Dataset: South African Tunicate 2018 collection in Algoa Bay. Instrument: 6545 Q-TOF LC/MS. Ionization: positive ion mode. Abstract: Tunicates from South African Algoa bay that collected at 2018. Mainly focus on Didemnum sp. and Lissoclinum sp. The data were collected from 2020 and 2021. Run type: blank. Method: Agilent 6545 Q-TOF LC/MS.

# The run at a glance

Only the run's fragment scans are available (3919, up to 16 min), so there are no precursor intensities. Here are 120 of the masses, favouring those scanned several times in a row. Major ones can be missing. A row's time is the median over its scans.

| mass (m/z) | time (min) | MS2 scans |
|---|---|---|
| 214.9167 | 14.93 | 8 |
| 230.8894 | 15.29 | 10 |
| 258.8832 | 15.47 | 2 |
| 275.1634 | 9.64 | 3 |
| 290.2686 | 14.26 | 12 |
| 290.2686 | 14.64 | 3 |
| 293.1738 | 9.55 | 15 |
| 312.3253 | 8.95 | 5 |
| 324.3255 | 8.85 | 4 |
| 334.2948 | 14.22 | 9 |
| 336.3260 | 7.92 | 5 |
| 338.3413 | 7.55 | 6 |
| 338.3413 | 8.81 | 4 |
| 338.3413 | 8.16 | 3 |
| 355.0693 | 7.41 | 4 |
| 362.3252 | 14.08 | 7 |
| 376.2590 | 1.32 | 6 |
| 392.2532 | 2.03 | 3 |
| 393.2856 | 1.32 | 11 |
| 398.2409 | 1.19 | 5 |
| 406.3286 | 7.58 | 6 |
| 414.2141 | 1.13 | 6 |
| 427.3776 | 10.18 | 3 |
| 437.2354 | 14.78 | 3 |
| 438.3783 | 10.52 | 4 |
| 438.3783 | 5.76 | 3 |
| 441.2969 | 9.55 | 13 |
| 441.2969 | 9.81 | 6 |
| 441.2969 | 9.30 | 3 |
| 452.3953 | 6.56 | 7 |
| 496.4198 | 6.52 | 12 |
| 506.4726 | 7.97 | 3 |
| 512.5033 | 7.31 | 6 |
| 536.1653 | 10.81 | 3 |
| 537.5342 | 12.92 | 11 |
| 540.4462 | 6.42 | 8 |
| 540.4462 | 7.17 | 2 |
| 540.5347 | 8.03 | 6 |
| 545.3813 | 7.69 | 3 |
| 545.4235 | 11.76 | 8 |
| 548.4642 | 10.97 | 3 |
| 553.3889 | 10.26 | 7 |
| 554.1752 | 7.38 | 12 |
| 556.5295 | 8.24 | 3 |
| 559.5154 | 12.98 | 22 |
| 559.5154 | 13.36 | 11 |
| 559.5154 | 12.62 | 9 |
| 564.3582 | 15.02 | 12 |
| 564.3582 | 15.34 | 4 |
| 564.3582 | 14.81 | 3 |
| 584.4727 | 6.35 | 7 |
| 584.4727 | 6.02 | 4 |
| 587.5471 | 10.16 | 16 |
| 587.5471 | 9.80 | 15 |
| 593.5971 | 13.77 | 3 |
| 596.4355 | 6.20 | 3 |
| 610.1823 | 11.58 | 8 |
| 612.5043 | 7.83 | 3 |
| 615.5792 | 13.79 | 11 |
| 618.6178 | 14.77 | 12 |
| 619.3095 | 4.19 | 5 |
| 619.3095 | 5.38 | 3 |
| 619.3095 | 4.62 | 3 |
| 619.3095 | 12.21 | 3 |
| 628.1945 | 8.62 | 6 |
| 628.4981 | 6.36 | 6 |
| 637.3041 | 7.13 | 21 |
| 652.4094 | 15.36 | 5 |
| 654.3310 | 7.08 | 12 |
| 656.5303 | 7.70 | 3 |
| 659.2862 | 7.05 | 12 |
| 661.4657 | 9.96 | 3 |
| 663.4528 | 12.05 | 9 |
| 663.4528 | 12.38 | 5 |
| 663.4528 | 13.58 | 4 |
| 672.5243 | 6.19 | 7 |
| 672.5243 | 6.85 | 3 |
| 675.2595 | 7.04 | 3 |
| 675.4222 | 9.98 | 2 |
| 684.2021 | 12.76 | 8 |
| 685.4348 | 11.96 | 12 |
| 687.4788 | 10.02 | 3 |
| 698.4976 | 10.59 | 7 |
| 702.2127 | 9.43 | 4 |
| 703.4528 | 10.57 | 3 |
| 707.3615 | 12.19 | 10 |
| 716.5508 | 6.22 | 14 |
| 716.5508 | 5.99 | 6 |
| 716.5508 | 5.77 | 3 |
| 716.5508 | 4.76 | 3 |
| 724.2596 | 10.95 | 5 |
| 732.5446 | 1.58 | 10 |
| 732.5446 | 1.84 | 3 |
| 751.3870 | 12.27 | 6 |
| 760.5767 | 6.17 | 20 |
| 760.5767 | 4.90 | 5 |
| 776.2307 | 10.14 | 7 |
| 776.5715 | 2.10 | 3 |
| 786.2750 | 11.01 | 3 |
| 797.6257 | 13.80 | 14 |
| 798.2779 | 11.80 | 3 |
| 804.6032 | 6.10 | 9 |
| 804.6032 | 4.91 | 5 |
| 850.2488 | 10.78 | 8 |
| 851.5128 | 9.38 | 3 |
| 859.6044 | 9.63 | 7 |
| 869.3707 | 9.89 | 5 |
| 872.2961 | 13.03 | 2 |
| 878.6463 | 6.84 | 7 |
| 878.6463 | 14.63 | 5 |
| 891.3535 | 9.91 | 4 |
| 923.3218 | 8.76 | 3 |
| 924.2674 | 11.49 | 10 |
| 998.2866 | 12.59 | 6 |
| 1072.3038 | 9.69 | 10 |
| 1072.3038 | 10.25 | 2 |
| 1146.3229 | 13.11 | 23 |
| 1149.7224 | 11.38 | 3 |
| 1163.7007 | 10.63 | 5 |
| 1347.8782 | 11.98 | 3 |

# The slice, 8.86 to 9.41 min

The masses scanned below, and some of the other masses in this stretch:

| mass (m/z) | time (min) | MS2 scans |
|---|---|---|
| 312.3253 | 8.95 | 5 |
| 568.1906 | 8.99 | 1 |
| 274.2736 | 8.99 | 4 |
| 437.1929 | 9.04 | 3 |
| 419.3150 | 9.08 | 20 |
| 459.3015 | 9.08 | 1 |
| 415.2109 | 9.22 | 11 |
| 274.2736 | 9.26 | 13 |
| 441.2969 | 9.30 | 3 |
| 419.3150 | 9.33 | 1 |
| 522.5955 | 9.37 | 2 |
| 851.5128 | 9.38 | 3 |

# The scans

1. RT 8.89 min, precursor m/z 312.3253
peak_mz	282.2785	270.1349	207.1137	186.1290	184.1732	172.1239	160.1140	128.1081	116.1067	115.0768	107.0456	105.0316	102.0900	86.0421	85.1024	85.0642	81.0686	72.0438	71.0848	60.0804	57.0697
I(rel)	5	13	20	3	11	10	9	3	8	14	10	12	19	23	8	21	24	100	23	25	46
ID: Ion formula C20H42NO+; adduct and structure open.
Peak formulas, by exact mass: 57.0697 = C4H9+; 60.0804 = C3H10N+; 71.0848 = C5H11+; 72.0438 = C3H6NO+; 85.0642 = C5H9O+; 116.1067 = C6H14NO+; 282.2785 = C18H36NO+ (C2H6 lost)

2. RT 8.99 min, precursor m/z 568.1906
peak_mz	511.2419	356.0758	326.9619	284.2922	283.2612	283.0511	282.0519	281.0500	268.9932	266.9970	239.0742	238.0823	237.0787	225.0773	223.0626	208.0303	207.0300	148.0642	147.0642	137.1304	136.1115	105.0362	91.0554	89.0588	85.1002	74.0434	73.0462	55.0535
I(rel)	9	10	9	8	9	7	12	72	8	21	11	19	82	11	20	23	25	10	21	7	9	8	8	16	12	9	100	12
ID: Reads as siloxane background ion.

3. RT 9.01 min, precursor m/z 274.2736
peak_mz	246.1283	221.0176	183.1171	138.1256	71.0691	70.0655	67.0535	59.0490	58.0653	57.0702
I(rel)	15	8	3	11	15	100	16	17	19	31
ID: C16H36NO2+; most likely C16H35NO2 as [M+H]+. No structure assigned.
Peak formulas, by exact mass: 57.0702 = C4H9+; 58.0653 = C3H8N+; 59.0490 = C3H7O+; 67.0535 = C5H7+; 70.0655 = C4H8N+
Possible structures (probability): Lauryldiethanolamine, CCCCCCCCCCCCN(CCO)CCO as [M+H]+, p=0.46; Ethyl myristate, CCCCCCCCCCCCCC(=O)OCC as [M+NH4]+, p=0.07; not listed, p=0.47

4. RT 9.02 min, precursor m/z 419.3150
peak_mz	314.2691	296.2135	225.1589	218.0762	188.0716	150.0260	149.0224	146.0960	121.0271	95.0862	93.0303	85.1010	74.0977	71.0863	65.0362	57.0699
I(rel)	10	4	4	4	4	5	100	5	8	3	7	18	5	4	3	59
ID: Diisononyl phthalate, C26H42O4, [M+H]+, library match (level 2). SMILES CC(C)CCCCCCOC(=O)c1ccccc1C(=O)OCCCCCCC(C)C A positional isomer or stereoisomer could give the same spectrum.
Peak formulas, by exact mass: 57.0699 = C4H9+; 71.0863 = C5H11+; 85.1010 = C6H13+; 149.0224 = C8H5O3+

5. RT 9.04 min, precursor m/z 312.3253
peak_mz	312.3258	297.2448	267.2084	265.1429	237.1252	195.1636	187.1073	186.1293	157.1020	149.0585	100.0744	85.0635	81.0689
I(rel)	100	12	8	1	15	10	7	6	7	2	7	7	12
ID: Tentative composition C20H42NO+. A better scan would help confirm this.

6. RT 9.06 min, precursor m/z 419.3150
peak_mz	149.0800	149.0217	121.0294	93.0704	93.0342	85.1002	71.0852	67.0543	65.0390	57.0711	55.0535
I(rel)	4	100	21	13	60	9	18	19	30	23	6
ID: [M+H]+ of Diisononyl phthalate (C26H42O4); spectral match. CC(C)CCCCCCOC(=O)c1ccccc1C(=O)OCCCCCCC(C)C Isomers are not excluded.
Peak formulas, by exact mass: 65.0390 = C5H5+; 71.0852 = C5H11+; 93.0342 = C6H5O+

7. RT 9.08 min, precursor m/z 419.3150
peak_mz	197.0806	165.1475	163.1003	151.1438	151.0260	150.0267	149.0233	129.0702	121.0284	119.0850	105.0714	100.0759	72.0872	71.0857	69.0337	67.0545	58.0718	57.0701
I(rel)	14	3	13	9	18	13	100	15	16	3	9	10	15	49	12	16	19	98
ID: C26H43O4+; most likely C26H42O4 as [M+H]+. No structure assigned.
Peak formulas, by exact mass: 57.0701 = C4H9+; 67.0545 = C5H7+; 69.0337 = C4H5O+; 71.0857 = C5H11+; 121.0284 = C7H5O2+; 129.0702 = C10H9+; 149.0233 = C8H5O3+; 197.0806 = C10H13O4+

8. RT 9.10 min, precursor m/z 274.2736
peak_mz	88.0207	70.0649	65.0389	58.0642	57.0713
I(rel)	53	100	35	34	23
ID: C16H36NO2+; most likely C16H35NO2 as [M+H]+. No structure assigned. Likely class: Fatty Acyls.
Peak formulas, by exact mass: 58.0642 = C3H8N+; 65.0389 = C5H5+; 70.0649 = C4H8N+
Possible structures (probability): Lauryldiethanolamine, CCCCCCCCCCCCN(CCO)CCO as [M+H]+, p=0.45; Ethyl myristate, CCCCCCCCCCCCCC(=O)OCC as [M+NH4]+, p=0.07; not listed, p=0.48

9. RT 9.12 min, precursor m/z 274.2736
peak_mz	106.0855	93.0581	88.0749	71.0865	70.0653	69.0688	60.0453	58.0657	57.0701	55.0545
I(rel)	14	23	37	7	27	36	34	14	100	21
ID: Ion formula C16H36NO2+; adduct and structure open.
Peak formulas, by exact mass: 55.0545 = C4H7+; 57.0701 = C4H9+; 71.0865 = C5H11+

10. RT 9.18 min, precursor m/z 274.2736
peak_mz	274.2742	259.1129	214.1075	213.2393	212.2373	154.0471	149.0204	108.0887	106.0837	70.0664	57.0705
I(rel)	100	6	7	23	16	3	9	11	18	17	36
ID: Tentatively Lauryldiethanolamine, CCCCCCCCCCCCN(CCO)CCO or a related isomer (C16H35NO2, [M+H]+).

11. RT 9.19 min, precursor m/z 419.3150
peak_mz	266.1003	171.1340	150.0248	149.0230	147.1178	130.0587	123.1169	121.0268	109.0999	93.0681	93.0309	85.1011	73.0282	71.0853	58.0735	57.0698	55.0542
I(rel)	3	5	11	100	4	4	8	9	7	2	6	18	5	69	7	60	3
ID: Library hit: Diisononyl phthalate; C26H42O4; [M+H]+; C(=O)(OCCCCCCC(C)C)c1ccccc1C(=O)OCCCCCCC(C)C. No standard was run, so an isomer is possible.
Peak formulas, by exact mass: 57.0698 = C4H9+; 71.0853 = C5H11+; 85.1011 = C6H13+; 149.0230 = C8H5O3+

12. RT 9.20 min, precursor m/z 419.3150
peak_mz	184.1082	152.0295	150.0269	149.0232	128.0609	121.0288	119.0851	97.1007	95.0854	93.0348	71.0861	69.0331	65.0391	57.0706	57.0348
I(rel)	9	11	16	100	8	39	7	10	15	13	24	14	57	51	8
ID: Level 3: C26H42O4 | [M+H]+ | Diisononyl phthalate or isomer | CC(C)CCCCCCOC(=O)c1ccccc1C(=O)OCCCCCCC(C)C.
Peak formulas, by exact mass: 57.0706 = C4H9+; 65.0391 = C5H5+; 71.0861 = C5H11+; 121.0288 = C7H5O2+; 149.0232 = C8H5O3+

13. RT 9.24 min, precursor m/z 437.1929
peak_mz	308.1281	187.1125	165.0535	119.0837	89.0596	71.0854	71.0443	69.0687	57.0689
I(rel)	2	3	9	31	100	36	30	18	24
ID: Tentatively Eplerenone, COC(=O)C1CC2=CC(=O)CCC2(C)C23OC2CC2(C)C(CCC24CCC(=O)O4)C13 or a related isomer (C24H30O6, [M+Na]+). A better scan would help confirm this.
Peak formulas, by exact mass: 57.0689 = C4H9+; 71.0854 = C5H11+
Possible structures for C24H30O6 [M+Na]+ (probability): Eplerenone, COC(=O)C1CC2=CC(=O)CCC2(C)C23OC2CC2(C)C(CCC24CCC(=O)O4)C13, p=0.28; not listed, p=0.72

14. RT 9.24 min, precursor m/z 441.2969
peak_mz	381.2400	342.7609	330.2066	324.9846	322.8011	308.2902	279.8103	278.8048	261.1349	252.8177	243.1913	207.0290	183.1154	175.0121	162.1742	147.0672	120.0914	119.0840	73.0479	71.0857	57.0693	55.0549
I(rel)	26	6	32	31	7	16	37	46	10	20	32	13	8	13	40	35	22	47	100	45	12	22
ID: Tentative composition C26H42NaO4+. A better scan would help confirm this. Much of the strong signal is not assigned to this ion.

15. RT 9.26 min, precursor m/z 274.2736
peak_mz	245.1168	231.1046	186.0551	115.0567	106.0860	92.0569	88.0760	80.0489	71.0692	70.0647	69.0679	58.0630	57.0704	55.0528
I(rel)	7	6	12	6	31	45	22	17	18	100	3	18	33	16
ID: C16H36NO2+; most likely C16H35NO2 as [M+H]+. No structure assigned.
Peak formulas, by exact mass: 57.0704 = C4H9+; 70.0647 = C4H8N+; 88.0760 = C4H10NO+; 106.0860 = C4H12NO2+
Possible structures (probability): Lauryldiethanolamine, CCCCCCCCCCCCN(CCO)CCO as [M+H]+, p=0.44; Palmitic acid, CCCCCCCCCCCCCCCC(=O)O as [M+NH4]+, p=0.09; not listed, p=0.47

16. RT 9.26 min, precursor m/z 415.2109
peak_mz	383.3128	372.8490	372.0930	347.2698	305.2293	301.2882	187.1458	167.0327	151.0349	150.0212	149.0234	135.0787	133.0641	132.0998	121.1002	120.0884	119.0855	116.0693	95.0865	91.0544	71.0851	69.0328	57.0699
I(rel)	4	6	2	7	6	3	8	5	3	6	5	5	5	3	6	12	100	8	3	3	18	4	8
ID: Likely Austinoneol, C=C1C2(C)CC3=C(C)C4(C=CC(=O)OC4(C)C)CCC3(C)C1(C(=O)OC)C(=O)C2O or a close isomer (C24H30O6, [M+H]+).
Peak formulas, by exact mass: 57.0699 = C4H9+; 69.0328 = C4H5O+; 71.0851 = C5H11+; 119.0855 = C9H11+; 121.1002 = C9H13+; 133.0641 = C9H9O+; 149.0234 = C8H5O3+
Possible structures for C24H30O6 [M+H]+ (probability): Austinoneol, C=C1C2(C)CC3=C(C)C4(C=CC(=O)OC4(C)C)CCC3(C)C1(C(=O)OC)C(=O)C2O, p=0.43; Dimethyldibenzylidene sorbitol, Cc1ccc(C2OC3COC(c4ccc(C)c(C)c4)OC3C(C(O)CO)O2)cc1C, p=0.10; not listed, p=0.47

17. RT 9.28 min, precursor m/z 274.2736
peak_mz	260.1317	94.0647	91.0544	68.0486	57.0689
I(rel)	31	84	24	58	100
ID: Tentatively Lauryldiethanolamine, CCCCCCCCCCCCN(CCO)CCO or a related isomer (C16H35NO2, [M+H]+). A better scan would help confirm this.
Peak formulas, by exact mass: 57.0689 = C4H9+; 68.0486 = C4H6N+

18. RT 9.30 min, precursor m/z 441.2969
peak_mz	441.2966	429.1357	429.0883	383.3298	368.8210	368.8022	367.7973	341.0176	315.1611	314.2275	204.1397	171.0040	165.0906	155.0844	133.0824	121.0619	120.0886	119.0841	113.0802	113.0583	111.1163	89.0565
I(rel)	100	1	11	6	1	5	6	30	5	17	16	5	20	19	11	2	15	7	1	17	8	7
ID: Ion formula C26H42NaO4+; adduct and structure open. A better scan would help confirm this.

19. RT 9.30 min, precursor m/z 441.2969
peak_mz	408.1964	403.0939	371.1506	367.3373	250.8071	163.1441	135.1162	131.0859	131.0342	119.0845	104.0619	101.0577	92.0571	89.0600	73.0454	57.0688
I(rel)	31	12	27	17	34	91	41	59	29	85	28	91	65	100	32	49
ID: Ion formula C26H42NaO4+; adduct and structure open. A better scan would help confirm this.

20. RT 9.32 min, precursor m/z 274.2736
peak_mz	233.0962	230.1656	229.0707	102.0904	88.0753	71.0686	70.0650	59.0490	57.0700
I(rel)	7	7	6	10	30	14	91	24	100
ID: Ion formula C16H36NO2+; adduct and structure open.
Peak formulas, by exact mass: 57.0700 = C4H9+; 59.0490 = C3H7O+; 70.0650 = C4H8N+; 88.0753 = C4H10NO+; 102.0904 = C5H12NO+
Possible structures (probability): Lauryldiethanolamine, CCCCCCCCCCCCN(CCO)CCO as [M+H]+, p=0.22; 2-[2-ethyldecyl(2-hydroxyethyl)amino]ethanol, CCCCCCCCC(CC)CN(CCO)CCO as [M+H]+, p=0.05; Palmitic acid, CCCCCCCCCCCCCCCC(=O)O as [M+NH4]+, p=0.04; not listed, p=0.69

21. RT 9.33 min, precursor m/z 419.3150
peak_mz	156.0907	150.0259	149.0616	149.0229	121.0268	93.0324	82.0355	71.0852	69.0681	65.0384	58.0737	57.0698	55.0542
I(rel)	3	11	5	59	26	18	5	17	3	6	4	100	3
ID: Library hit: Diisononyl phthalate; C26H42O4; [M+H]+; C(=O)(OCCCCCCC(C)C)c1ccccc1C(=O)OCCCCCCC(C)C. Stereochemistry is not determined.
Peak formulas, by exact mass: 57.0698 = C4H9+; 65.0384 = C5H5+; 71.0852 = C5H11+; 149.0229 = C8H5O3+

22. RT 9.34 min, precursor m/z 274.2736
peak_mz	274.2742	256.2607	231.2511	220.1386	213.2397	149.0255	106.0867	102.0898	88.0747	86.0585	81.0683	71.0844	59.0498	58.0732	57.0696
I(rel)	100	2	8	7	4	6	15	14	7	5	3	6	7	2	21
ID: C16H36NO2+; most likely C16H35NO2 as [M+H]+. No structure assigned.

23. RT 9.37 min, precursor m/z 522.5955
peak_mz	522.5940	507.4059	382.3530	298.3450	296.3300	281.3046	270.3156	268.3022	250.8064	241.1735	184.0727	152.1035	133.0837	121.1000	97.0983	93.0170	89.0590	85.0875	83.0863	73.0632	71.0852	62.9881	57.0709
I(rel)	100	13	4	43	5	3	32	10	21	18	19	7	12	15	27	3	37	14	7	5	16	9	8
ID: Low-mass fragments fit 89.0590 C4H9O2+, 83.0863 C6H11+, 71.0852 C5H11+. Commonly read as 89.0590 (polyethylene glycol unit), though other structures fit. No formula scored well. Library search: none.

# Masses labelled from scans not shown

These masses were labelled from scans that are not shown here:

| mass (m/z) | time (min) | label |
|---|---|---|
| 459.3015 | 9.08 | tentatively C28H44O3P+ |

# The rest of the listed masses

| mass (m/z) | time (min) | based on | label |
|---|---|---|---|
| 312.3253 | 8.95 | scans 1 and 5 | C20H42NO+ |
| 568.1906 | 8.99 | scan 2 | probably a siloxane background ion |
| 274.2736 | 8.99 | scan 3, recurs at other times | probably C16H35NO2 [M+H]+ (perhaps background, or a peak's tail) |
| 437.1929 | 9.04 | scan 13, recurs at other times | tentatively Eplerenone or an isomer, C24H30O6 [M+Na]+ (perhaps background, or a peak's tail) |
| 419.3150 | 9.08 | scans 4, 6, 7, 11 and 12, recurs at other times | putatively Diisononyl phthalate or an isomer, C26H42O4 [M+H]+, usually a lab contaminant (perhaps background, or a peak's tail) |
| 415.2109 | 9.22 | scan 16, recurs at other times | likely Austinoneol or an isomer, C24H30O6 [M+H]+ (perhaps background, or a peak's tail) |
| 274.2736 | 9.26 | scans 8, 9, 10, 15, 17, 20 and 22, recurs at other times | tentatively Lauryldiethanolamine or an isomer, C16H35NO2 [M+H]+, usually a lab contaminant (perhaps background, or a peak's tail) |
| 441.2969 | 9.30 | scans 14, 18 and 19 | tentatively C26H42NaO4+ (the spectrum may be mixed) |
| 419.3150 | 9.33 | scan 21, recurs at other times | putatively Diisononyl phthalate or an isomer, C26H42O4 [M+H]+, usually a lab contaminant (perhaps background, or a peak's tail) |
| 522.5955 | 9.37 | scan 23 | unknown |
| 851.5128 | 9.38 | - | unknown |